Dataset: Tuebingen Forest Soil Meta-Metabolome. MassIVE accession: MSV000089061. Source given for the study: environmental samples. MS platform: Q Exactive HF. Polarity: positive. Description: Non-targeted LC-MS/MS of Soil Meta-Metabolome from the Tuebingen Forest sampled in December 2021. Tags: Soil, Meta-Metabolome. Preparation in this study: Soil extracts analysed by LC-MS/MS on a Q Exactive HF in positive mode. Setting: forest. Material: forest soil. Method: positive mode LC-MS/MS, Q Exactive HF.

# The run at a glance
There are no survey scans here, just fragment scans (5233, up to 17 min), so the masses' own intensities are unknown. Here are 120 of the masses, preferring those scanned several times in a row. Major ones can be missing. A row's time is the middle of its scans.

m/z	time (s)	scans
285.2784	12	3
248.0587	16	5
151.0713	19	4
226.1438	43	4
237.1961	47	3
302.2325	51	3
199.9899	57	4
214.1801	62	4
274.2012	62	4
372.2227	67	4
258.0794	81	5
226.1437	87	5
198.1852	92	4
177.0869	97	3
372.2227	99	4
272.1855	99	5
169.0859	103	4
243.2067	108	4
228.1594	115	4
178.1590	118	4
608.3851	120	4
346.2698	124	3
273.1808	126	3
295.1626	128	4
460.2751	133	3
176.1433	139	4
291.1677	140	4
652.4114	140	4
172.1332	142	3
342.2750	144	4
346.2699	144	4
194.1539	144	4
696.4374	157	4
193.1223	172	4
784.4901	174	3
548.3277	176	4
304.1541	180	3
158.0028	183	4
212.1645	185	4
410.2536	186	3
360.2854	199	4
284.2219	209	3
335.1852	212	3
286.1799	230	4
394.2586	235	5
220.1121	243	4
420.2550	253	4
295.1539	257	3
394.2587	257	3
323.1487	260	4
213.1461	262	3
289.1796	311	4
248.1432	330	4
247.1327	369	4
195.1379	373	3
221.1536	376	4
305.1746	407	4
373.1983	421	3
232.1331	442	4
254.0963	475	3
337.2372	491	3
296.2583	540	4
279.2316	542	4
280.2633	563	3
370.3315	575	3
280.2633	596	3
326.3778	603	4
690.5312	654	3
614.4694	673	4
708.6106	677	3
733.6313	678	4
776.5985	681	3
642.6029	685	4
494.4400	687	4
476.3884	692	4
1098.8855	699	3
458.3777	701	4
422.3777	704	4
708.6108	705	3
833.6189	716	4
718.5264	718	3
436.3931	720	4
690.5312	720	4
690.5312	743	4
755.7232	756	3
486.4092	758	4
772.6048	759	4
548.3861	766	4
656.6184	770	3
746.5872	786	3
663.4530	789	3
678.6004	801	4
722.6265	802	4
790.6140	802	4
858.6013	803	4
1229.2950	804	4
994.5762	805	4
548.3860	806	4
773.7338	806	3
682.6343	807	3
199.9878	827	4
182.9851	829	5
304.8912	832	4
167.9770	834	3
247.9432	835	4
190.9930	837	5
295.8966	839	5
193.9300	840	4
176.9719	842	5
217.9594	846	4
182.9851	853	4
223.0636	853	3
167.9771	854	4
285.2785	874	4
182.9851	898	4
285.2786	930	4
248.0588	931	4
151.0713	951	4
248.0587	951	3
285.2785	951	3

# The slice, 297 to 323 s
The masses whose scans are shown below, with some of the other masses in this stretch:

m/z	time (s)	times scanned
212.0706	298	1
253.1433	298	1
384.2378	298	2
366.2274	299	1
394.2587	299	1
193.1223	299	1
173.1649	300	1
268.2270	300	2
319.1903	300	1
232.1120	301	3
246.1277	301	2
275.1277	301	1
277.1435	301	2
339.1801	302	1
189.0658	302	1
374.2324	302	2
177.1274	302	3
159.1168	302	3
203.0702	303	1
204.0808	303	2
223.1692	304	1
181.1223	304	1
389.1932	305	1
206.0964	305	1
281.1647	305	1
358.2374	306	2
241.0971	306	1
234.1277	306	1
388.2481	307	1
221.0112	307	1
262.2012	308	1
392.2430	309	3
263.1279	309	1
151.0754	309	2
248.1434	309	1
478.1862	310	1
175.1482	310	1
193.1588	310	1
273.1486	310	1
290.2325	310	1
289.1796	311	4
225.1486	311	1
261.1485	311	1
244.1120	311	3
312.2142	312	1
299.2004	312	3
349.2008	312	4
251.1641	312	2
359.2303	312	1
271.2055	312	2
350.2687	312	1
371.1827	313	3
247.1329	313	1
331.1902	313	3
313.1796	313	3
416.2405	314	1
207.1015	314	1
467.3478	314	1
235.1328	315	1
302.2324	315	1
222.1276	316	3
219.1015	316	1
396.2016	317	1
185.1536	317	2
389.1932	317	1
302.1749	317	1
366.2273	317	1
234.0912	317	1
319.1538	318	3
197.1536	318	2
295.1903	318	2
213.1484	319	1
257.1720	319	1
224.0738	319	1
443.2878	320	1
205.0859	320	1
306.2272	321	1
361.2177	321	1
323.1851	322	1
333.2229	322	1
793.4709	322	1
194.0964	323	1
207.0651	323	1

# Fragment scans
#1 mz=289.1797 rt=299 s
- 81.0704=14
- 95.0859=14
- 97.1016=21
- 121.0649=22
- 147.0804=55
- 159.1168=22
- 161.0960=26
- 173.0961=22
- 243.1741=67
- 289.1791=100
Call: The ion is C18H25O3+. Estimated probability 1.00.
Peak formulas, by exact mass:
  m/z 289.1791 C18H25O3+ (precursor)
  m/z 243.1741 C17H23O+ (CH2O2 lost)
  m/z 173.0961 C12H13O+
  m/z 161.0960 C11H13O+
  m/z 147.0804 C10H11O+
  m/z 121.0649 C8H9O+
  m/z 97.1016 C7H13+
  m/z 95.0859 C7H11+
  m/z 81.0704 C6H9+

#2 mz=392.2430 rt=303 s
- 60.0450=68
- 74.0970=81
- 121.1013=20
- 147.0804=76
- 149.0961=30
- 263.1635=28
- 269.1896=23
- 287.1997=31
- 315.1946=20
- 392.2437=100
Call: The ion is C22H34NO5+. Estimated probability 1.00.
Peak formulas, by exact mass:
  m/z 392.2437 C22H34NO5+ (precursor)
  m/z 269.1896 C19H25O+
  m/z 149.0961 C10H13O+
  m/z 147.0804 C10H11O+
  m/z 74.0970 C4H12N+
  m/z 60.0450 C2H6NO+

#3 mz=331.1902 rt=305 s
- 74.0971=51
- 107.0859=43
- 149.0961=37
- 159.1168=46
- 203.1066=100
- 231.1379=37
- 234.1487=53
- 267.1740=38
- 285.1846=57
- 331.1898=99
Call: The ion is C20H27O4+. Estimated probability 0.99.
Peak formulas, by exact mass:
  m/z 331.1898 C20H27O4+ (precursor)
  m/z 285.1846 C19H25O2+ (CH2O2 lost)
  m/z 267.1740 C19H23O+ (CH2O2 + H2O lost)
  m/z 231.1379 C15H19O2+
  m/z 203.1066 C13H15O2+
  m/z 149.0961 C10H13O+
  m/z 107.0859 C8H11+

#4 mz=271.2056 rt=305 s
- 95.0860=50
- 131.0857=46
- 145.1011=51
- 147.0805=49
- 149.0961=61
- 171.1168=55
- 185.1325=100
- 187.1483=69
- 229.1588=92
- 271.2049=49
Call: The ion is C19H27O+. Estimated probability 1.00.
Peak formulas, by exact mass:
  m/z 271.2049 C19H27O+ (precursor)
  m/z 229.1588 C16H21O+ (C3H6 lost)
  m/z 187.1483 C14H19+ (C5H8O lost)
  m/z 185.1325 C14H17+ (C5H10O lost)
  m/z 171.1168 C13H15+
  m/z 149.0961 C10H13O+
  m/z 147.0805 C10H11O+
  m/z 95.0860 C7H11+

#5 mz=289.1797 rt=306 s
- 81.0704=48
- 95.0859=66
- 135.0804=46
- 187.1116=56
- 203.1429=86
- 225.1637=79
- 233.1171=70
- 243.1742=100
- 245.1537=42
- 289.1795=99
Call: C18H25O3+; most likely C18H24O3 as [M+H]+. No structure assigned. Estimated probability 0.84.
Peak formulas, by exact mass:
  m/z 289.1795 C18H25O3+ (precursor)
  m/z 245.1537 C16H21O2+ (C2H4O lost)
  m/z 243.1742 C17H23O+ (CH2O2 lost)
  m/z 233.1171 C14H17O3+ (C4H8 lost)
  m/z 225.1637 C17H21+ (CH2O2 + H2O lost)
  m/z 203.1429 C14H19O+ (C4H6O2 lost)
  m/z 187.1116 C13H15O+
  m/z 135.0804 C9H11O+
  m/z 95.0859 C7H11+
  m/z 81.0704 C6H9+

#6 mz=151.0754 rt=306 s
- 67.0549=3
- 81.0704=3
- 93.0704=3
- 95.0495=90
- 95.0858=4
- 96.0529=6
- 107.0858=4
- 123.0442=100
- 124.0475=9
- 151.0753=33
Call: The ion is C9H11O2+. Estimated probability 1.00.
Peak formulas, by exact mass:
  m/z 151.0753 C9H11O2+ (precursor)
  m/z 123.0442 C7H7O2+ (C2H4 lost)
  m/z 107.0858 C8H11+ (CO2 lost)
  m/z 95.0858 C7H11+ (C2O2 lost)
  m/z 95.0495 C6H7O+ (C3H4O lost)

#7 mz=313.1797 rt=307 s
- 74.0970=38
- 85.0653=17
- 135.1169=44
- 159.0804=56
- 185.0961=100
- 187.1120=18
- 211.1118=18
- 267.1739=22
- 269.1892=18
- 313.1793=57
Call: The ion is C20H25O3+. Estimated probability 1.00.
Peak formulas, by exact mass:
  m/z 313.1793 C20H25O3+ (precursor)
  m/z 267.1739 C19H23O+ (CH2O2 lost)
  m/z 211.1118 C15H15O+
  m/z 187.1120 C13H15O+
  m/z 185.0961 C13H13O+
  m/z 159.0804 C11H11O+
  m/z 135.1169 C10H15+
  m/z 85.0653 C5H9O+

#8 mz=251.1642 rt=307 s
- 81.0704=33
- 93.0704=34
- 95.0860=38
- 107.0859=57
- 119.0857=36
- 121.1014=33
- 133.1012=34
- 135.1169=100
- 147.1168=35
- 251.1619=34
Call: C15H23O3+; most likely C15H22O3 as [M+H]+. No structure assigned. Estimated probability 0.92.
Peak formulas, by exact mass:
  m/z 251.1619 C15H23O3+ (precursor)
  m/z 135.1169 C10H15+
  m/z 119.0857 C9H11+
  m/z 107.0859 C8H11+
  m/z 95.0860 C7H11+
  m/z 93.0704 C7H9+
  m/z 81.0704 C6H9+

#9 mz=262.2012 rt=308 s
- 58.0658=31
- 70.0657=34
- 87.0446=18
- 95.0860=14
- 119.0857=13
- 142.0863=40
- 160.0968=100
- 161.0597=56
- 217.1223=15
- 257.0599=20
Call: C13H28NO4+; most likely C13H27NO4 as [M+H]+. No structure assigned. Estimated probability 0.80.
Peak formulas, by exact mass:
  m/z 160.0968 C7H14NO3+
  m/z 142.0863 C7H12NO2+
  m/z 119.0857 C9H11+
  m/z 95.0860 C7H11+
  m/z 87.0446 C4H7O2+
  m/z 70.0657 C4H8N+
  m/z 58.0658 C3H8N+

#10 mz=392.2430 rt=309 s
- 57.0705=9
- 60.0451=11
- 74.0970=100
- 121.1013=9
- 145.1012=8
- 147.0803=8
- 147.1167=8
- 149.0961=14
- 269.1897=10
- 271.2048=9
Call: The ion is C22H34NO5+. Estimated probability 1.00.
Peak formulas, by exact mass:
  m/z 269.1897 C19H25O+
  m/z 149.0961 C10H13O+
  m/z 147.0803 C10H11O+
  m/z 74.0970 C4H12N+
  m/z 60.0451 C2H6NO+
  m/z 57.0705 C4H9+

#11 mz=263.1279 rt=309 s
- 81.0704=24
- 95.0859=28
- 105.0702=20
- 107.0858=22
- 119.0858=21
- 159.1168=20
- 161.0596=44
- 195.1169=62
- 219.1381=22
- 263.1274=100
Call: The ion is C15H19O4+. Estimated probability 1.00.
Peak formulas, by exact mass:
  m/z 263.1274 C15H19O4+ (precursor)
  m/z 219.1381 C14H19O2+ (CO2 lost)
  m/z 161.0596 C10H9O2+
  m/z 119.0858 C9H11+
  m/z 107.0858 C8H11+
  m/z 105.0702 C8H9+
  m/z 95.0859 C7H11+
  m/z 81.0704 C6H9+

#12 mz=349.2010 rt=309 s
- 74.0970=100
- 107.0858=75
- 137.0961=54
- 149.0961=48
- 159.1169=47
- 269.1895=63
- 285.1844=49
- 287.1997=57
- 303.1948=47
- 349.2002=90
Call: C20H29O5+; most likely C20H28O5 as [M+H]+. No structure assigned. Estimated probability 0.84.
Peak formulas, by exact mass:
  m/z 349.2002 C20H29O5+ (precursor)
  m/z 285.1844 C19H25O2+ (CH2O2 + H2O lost)
  m/z 269.1895 C19H25O+ (CH4O4 lost)
  m/z 149.0961 C10H13O+
  m/z 137.0961 C9H13O+
  m/z 107.0858 C8H11+

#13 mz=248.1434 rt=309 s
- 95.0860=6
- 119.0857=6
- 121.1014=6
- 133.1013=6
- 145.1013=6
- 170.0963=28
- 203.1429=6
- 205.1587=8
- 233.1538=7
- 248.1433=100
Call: Mass differences fit C6H6 to 170.0963. Ranked ion formulas (unconfirmed): C18H18N+, score 0.84. If C18H18N+: fragment formulas: 170.0963 C12H12N+, 119.0857 C9H11+, 95.0860 C7H11+.

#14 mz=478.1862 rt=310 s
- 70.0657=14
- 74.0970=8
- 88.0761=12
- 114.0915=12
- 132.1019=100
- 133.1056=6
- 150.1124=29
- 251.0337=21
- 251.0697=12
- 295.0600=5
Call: C27H28NO7+; most likely C27H27NO7 as [M+H]+. No structure assigned. Estimated probability 0.90.
Peak formulas, by exact mass:
  m/z 295.0600 C17H11O5+
  m/z 251.0697 C16H11O3+
  m/z 150.1124 C6H16NO3+
  m/z 132.1019 C6H14NO2+
  m/z 114.0915 C6H12NO+
  m/z 88.0761 C4H10NO+
  m/z 74.0970 C4H12N+
  m/z 70.0657 C4H8N+

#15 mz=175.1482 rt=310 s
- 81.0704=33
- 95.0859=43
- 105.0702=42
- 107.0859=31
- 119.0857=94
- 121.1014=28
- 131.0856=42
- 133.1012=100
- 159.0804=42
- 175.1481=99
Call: The ion is C13H19+. Estimated probability 1.00.
Peak formulas, by exact mass:
  m/z 175.1481 C13H19+ (precursor)
  m/z 119.0857 C9H11+ (C4H8 lost)
  m/z 107.0859 C8H11+ (C5H8 lost)
  m/z 105.0702 C8H9+ (C5H10 lost)
  m/z 95.0859 C7H11+ (C6H8 lost)
  m/z 81.0704 C6H9+ (C7H10 lost)

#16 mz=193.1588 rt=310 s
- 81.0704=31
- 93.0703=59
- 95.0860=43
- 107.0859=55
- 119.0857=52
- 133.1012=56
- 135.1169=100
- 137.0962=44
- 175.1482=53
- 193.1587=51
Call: C13H21O+; most likely C13H20O as [M+H]+. No structure assigned. Estimated probability 0.76.
Peak formulas, by exact mass:
  m/z 193.1587 C13H21O+ (precursor)
  m/z 175.1482 C13H19+ (H2O lost)
  m/z 137.0962 C9H13O+ (C4H8 lost)
  m/z 135.1169 C10H15+ (C3H6O lost)
  m/z 119.0857 C9H11+ (C4H10O lost)
  m/z 107.0859 C8H11+ (C5H10O lost)
  m/z 95.0860 C7H11+ (C6H10O lost)
  m/z 93.0703 C7H9+
  m/z 81.0704 C6H9+
Candidates for C13H20O [M+H]+, with the chance of each:
  0.05 Ionone, CC(=O)C=CC1C(C)=CCCC1(C)C
  0.05 1-(3-methyl-6-prop-1-en-2-ylcyclohex-2-en-1-yl)propan-2-one, C=C(C)C1CCC(C)=CC1CC(C)=O
  0.04 pseudoionone, CC(=O)C=CC=C(C)CCC=C(C)C
  0.86 not listed

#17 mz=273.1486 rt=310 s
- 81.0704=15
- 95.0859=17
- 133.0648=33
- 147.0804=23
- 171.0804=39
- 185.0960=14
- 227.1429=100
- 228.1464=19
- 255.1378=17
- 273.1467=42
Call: The ion is C17H21O3+. Estimated probability 1.00.
Peak formulas, by exact mass:
  m/z 273.1467 C17H21O3+ (precursor)
  m/z 255.1378 C17H19O2+ (H2O lost)
  m/z 227.1429 C16H19O+ (CH2O2 lost)
  m/z 185.0960 C13H13O+ (C4H8O2 lost)
  m/z 171.0804 C12H11O+
  m/z 147.0804 C10H11O+
  m/z 133.0648 C9H9O+
  m/z 95.0859 C7H11+
  m/z 81.0704 C6H9+

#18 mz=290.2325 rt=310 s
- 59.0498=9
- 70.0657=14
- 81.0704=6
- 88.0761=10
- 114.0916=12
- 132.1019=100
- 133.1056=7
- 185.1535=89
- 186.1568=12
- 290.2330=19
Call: C15H32NO4+; most likely C15H31NO4 as [M+H]+. No structure assigned. Estimated probability 0.96. Class: Fatty Acyls.
Peak formulas, by exact mass:
  m/z 290.2330 C15H32NO4+ (precursor)
  m/z 185.1535 C11H21O2+
  m/z 132.1019 C6H14NO2+
  m/z 114.0916 C6H12NO+
  m/z 88.0761 C4H10NO+
  m/z 81.0704 C6H9+
  m/z 70.0657 C4H8N+
  m/z 59.0498 C3H7O+
Candidates for C15H31NO4 [M+H]+, with the chance of each:
  0.18 CCCCCCCCC(=O)OCCN(CCO)CCO (in silico)
  0.82 not listed

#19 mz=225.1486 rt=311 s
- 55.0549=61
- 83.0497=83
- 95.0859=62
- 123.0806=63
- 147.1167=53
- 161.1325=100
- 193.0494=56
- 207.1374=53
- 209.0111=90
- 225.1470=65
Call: Mass differences fit H2O to 207.1374, CH2O2 + H2O to 161.1325. By mass alone: 161.1325 C12H17+, 123.0806 C8H11O+, 95.0859 C7H11+, 83.0497 C5H7O+.

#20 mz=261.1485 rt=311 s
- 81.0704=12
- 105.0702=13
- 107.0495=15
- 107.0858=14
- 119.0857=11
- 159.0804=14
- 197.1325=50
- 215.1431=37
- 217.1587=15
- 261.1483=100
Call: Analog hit: 7-hydroxy-1,4a-dimethyl-9-oxo-7-propan-2-yl-2,3,4,4b,5,6,10,10a-octahydrophenanthrene-1-carboxylic acid | CC(C)C1(O)C=C2C(=O)CC3C(C)(C(=O)O)CCCC3(C)C2CC1 | [M+H-H2O]+ | delta -56.0626 | -C4H8. (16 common, 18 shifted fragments) That gives C16H21O3+. The scaffold is a hypothesis.
Peak formulas, by exact mass:
  m/z 261.1483 C16H21O3+ (precursor)
  m/z 215.1431 C15H19O+ (CH2O2 lost)
  m/z 197.1325 C15H17+ (CH2O2 + H2O lost)
  m/z 159.0804 C11H11O+
  m/z 119.0857 C9H11+
  m/z 107.0858 C8H11+
  m/z 107.0495 C7H7O+
  m/z 105.0702 C8H9+
  m/z 81.0704 C6H9+

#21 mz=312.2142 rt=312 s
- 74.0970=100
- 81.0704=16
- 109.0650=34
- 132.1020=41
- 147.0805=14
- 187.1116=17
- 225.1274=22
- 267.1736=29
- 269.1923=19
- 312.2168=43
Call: Comes out with scan 18, and together they fit one molecule, C15H31NO4, as [M+H]+ there and [M+Na]+ here. That would make the ion C15H31NNaO4+.
Peak formulas, by exact mass:
  m/z 312.2168 C15H31NNaO4+ (precursor)
  m/z 147.0805 C10H11O+
  m/z 132.1020 C6H14NO2+
  m/z 109.0650 C7H9O+
  m/z 81.0704 C6H9+
  m/z 74.0970 C4H12N+

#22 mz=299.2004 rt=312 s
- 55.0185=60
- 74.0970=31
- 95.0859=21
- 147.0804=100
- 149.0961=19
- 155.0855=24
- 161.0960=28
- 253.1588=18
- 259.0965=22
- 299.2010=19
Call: The ion is C20H27O2+. Estimated probability 0.99.
Peak formulas, by exact mass:
  m/z 299.2010 C20H27O2+ (precursor)
  m/z 253.1588 C18H21O+ (C2H6O lost)
  m/z 161.0960 C11H13O+
  m/z 155.0855 C12H11+
  m/z 149.0961 C10H13O+
  m/z 147.0804 C10H11O+
  m/z 95.0859 C7H11+
  m/z 55.0185 C3H3O+

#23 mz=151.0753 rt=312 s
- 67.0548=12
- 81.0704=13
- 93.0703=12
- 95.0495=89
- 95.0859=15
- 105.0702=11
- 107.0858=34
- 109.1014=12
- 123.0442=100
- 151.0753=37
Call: The ion is C9H11O2+. Estimated probability 1.00.
Peak formulas, by exact mass:
  m/z 151.0753 C9H11O2+ (precursor)
  m/z 123.0442 C7H7O2+ (C2H4 lost)
  m/z 107.0858 C8H11+ (CO2 lost)
  m/z 105.0702 C8H9+ (CH2O2 lost)
  m/z 95.0859 C7H11+ (C2O2 lost)
  m/z 95.0495 C6H7O+ (C3H4O lost)
  m/z 93.0703 C7H9+ (C2H2O2 lost)
  m/z 81.0704 C6H9+ (C3H2O2 lost)
  m/z 67.0548 C5H7+ (C4H4O2 lost)

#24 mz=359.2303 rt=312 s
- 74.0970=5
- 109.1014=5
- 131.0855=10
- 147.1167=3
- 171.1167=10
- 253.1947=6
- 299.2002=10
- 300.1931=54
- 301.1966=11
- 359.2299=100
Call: By mass alone: 109.1014 C8H13+, 74.0970 C4H12N+.

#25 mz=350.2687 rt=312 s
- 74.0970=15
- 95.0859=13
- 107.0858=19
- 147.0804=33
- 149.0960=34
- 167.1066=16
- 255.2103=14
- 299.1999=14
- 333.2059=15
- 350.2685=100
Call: The ion is C21H36NO3+. Estimated probability 1.00.
Peak formulas, by exact mass:
  m/z 350.2685 C21H36NO3+ (precursor)
  m/z 255.2103 C19H27+
  m/z 167.1066 C10H15O2+
  m/z 149.0960 C10H13O+
  m/z 147.0804 C10H11O+
  m/z 107.0858 C8H11+
  m/z 95.0859 C7H11+

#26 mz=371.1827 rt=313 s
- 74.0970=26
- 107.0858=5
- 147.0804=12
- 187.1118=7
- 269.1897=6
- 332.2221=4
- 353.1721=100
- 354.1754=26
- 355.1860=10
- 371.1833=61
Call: The ion is C20H28NaO5+. Estimated probability 0.97.
Peak formulas, by exact mass:
  m/z 371.1833 C20H28NaO5+ (precursor)
  m/z 353.1721 C20H26NaO4+ (H2O lost)
  m/z 269.1897 C19H25O+
  m/z 187.1118 C13H15O+
  m/z 147.0804 C10H11O+
  m/z 107.0858 C8H11+

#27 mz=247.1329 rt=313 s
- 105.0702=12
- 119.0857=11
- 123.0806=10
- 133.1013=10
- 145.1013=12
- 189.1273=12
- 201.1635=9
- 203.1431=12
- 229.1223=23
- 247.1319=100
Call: Level 3: related to the [M+H]+ ion of Damsin, C=C1C(=O)OC2C1CCC(C)C1CCC(=O)C12C, with -H2 (-2.0157 Da). (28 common, 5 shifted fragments) Likely C15H18O3, observed as [M+H]+. The formula is firmer than the structure.
Peak formulas, by exact mass:
  m/z 247.1319 C15H19O3+ (precursor)
  m/z 229.1223 C15H17O2+ (H2O lost)
  m/z 203.1431 C14H19O+ (CO2 lost)
  m/z 189.1273 C13H17O+ (C2H2O2 lost)
  m/z 123.0806 C8H11O+
  m/z 119.0857 C9H11+
  m/z 105.0702 C8H9+

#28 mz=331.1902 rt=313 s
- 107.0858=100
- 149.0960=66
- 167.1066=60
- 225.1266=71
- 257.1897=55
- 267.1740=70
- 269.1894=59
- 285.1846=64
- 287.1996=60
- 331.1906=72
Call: The ion is C20H27O4+. Estimated probability 0.99.
Peak formulas, by exact mass:
  m/z 331.1906 C20H27O4+ (precursor)
  m/z 285.1846 C19H25O2+ (CH2O2 lost)
  m/z 267.1740 C19H23O+ (CH2O2 + H2O lost)
  m/z 257.1897 C18H25O+ (C2H2O3 lost)
  m/z 167.1066 C10H15O2+
  m/z 149.0960 C10H13O+
  m/z 107.0858 C8H11+

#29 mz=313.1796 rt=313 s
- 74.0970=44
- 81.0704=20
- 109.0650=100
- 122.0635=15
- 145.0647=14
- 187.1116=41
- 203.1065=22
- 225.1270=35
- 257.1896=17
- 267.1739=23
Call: The ion is C20H25O3+. Estimated probability 1.00.
Peak formulas, by exact mass:
  m/z 267.1739 C19H23O+ (CH2O2 lost)
  m/z 257.1896 C18H25O+ (C2O2 lost)
  m/z 225.1270 C16H17O+ (C4H8O2 lost)
  m/z 203.1065 C13H15O2+
  m/z 187.1116 C13H15O+
  m/z 145.0647 C10H9O+
  m/z 109.0650 C7H9O+
  m/z 81.0704 C6H9+

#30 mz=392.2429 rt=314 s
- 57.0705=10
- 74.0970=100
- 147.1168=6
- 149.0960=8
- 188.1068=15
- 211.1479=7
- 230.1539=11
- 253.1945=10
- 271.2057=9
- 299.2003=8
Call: The ion is C22H34NO5+. Estimated probability 0.95.
Peak formulas, by exact mass:
  m/z 299.2003 C20H27O2+ (C2H7NO3 lost)
  m/z 271.2057 C19H27O+
  m/z 253.1945 C19H25+
  m/z 230.1539 C15H20NO+
  m/z 211.1479 C16H19+
  m/z 188.1068 C12H14NO+
  m/z 149.0960 C10H13O+
  m/z 74.0970 C4H12N+
  m/z 57.0705 C4H9+

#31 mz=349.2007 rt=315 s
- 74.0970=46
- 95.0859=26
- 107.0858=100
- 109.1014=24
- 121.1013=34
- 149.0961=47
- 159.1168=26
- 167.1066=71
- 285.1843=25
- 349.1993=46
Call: The ion is C20H29O5+. Estimated probability 1.00.
Peak formulas, by exact mass:
  m/z 349.1993 C20H29O5+ (precursor)
  m/z 167.1066 C10H15O2+
  m/z 149.0961 C10H13O+
  m/z 109.1014 C8H13+
  m/z 107.0858 C8H11+
  m/z 95.0859 C7H11+

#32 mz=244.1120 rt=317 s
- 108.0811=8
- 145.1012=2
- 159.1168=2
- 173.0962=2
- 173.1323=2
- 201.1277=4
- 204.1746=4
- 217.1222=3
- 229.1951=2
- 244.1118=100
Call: By mass alone: 108.0811 C7H10N+.

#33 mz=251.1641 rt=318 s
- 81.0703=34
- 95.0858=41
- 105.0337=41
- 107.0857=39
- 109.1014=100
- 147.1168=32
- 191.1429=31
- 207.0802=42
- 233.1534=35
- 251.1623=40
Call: C15H23O3+; most likely C15H22O3 as [M+H]+. No structure assigned. Estimated probability 0.96.
Peak formulas, by exact mass:
  m/z 251.1623 C15H23O3+ (precursor)
  m/z 233.1534 C15H21O2+ (H2O lost)
  m/z 191.1429 C13H19O+ (C2H4O2 lost)
  m/z 109.1014 C8H13+
  m/z 107.0857 C8H11+
  m/z 105.0337 C7H5O+
  m/z 95.0858 C7H11+
  m/z 81.0703 C6H9+

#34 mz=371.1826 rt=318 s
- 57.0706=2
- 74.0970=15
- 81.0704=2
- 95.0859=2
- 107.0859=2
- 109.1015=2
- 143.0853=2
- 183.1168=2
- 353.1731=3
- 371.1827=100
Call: C20H28NaO5+; most likely C20H28O5 as [M+Na]+. No structure assigned. Estimated probability 0.92.
Peak formulas, by exact mass:
  m/z 371.1827 C20H28NaO5+ (precursor)
  m/z 353.1731 C20H26NaO4+ (H2O lost)
  m/z 183.1168 C14H15+
  m/z 143.0853 C11H11+
  m/z 109.1015 C8H13+
  m/z 107.0859 C8H11+
  m/z 95.0859 C7H11+
  m/z 81.0704 C6H9+
  m/z 57.0706 C4H9+

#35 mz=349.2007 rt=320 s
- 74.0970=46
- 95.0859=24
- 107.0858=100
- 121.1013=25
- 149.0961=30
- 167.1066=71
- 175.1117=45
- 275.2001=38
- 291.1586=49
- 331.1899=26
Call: The ion is C20H29O5+. Estimated probability 1.00.
Peak formulas, by exact mass:
  m/z 331.1899 C20H27O4+ (H2O lost)
  m/z 291.1586 C17H23O4+ (C3H6O lost)
  m/z 275.2001 C18H27O2+ (C2H2O3 lost)
  m/z 175.1117 C12H15O+
  m/z 167.1066 C10H15O2+
  m/z 149.0961 C10H13O+
  m/z 107.0858 C8H11+
  m/z 95.0859 C7H11+

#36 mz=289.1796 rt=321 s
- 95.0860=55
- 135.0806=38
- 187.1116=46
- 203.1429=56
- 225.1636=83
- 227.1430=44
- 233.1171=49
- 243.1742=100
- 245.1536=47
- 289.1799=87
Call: C18H25O3+; most likely C18H24O3 as [M+H]+. No structure assigned. Estimated probability 0.93.
Peak formulas, by exact mass:
  m/z 289.1799 C18H25O3+ (precursor)
  m/z 245.1536 C16H21O2+ (C2H4O lost)
  m/z 243.1742 C17H23O+ (CH2O2 lost)
  m/z 233.1171 C14H17O3+ (C4H8 lost)
  m/z 227.1430 C16H19O+ (C2H6O2 lost)
  m/z 225.1636 C17H21+ (CH2O2 + H2O lost)
  m/z 203.1429 C14H19O+ (C4H6O2 lost)
  m/z 187.1116 C13H15O+
  m/z 135.0806 C9H11O+
  m/z 95.0860 C7H11+

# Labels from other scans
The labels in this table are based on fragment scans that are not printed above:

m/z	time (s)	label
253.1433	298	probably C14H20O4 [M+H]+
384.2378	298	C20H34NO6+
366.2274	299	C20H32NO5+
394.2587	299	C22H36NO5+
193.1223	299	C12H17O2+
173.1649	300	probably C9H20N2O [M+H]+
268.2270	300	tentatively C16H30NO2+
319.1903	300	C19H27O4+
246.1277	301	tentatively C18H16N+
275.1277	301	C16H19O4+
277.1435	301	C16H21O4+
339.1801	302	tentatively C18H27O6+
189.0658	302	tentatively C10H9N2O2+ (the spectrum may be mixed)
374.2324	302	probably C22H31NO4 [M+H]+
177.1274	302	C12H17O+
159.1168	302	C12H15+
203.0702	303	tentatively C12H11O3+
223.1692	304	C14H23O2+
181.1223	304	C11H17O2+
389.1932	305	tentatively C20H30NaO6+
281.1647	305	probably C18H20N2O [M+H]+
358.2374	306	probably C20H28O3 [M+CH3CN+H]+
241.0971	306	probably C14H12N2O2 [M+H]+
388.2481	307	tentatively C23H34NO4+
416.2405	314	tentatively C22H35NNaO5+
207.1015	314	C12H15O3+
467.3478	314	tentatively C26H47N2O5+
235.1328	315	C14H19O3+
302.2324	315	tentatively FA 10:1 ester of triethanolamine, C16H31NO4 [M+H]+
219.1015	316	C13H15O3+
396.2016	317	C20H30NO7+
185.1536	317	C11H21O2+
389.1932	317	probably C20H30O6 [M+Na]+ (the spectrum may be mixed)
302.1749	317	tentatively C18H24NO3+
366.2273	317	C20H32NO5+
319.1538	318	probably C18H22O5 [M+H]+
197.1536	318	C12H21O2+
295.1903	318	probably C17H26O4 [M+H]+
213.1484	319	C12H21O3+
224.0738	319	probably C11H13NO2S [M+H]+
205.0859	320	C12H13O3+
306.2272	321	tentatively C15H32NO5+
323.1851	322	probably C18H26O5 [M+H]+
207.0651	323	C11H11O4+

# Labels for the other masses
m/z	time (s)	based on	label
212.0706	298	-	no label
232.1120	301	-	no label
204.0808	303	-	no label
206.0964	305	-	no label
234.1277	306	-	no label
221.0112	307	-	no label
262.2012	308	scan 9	probably C13H27NO4 [M+H]+
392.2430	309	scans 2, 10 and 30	C22H34NO5+
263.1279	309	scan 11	C15H19O4+
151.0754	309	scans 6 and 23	C9H11O2+
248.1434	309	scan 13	no label
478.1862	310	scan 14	probably C27H27NO7 [M+H]+
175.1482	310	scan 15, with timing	probably [M+H-H2O]+ of the molecule that gives 193.1588 (C13H20O)
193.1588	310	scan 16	probably C13H20O [M+H]+
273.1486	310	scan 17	C17H21O3+
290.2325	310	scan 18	probably C15H31NO4 [M+H]+
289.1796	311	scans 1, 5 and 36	probably C18H24O3 [M+H]+
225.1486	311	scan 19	no label
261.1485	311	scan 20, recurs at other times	C16H21O3+ (perhaps background, or a peak's tail)
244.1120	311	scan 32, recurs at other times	no label (perhaps background, or a peak's tail)
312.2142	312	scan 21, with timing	probably [M+Na]+ of the molecule that gives 290.2325 (C15H31NO4)
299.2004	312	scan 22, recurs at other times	C20H27O2+ (perhaps background, or a peak's tail)
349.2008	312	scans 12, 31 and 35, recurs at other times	probably C20H28O5 [M+H]+ (perhaps background, or a peak's tail)
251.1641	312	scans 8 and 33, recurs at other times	probably C15H22O3 [M+H]+ (perhaps background, or a peak's tail)
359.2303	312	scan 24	no label
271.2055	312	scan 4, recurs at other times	C19H27O+ (perhaps background, or a peak's tail)
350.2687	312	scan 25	C21H36NO3+
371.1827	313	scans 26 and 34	probably C20H28O5 [M+Na]+
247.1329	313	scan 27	probably C15H18O3 [M+H]+
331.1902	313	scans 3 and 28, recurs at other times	C20H27O4+ (perhaps background, or a peak's tail)
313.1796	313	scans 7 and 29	C20H25O3+
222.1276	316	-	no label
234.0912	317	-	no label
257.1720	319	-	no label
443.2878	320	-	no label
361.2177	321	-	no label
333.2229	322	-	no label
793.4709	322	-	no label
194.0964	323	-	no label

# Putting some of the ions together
- At 310 s, 2 masses probably come from one molecule, C13H20O: 193.1588 [M+H]+ and 175.1482 [M+H-H2O]+.
- At 310 s, 2 masses probably come from one molecule, C15H31NO4: 290.2325 [M+H]+ and 312.2142 [M+Na]+.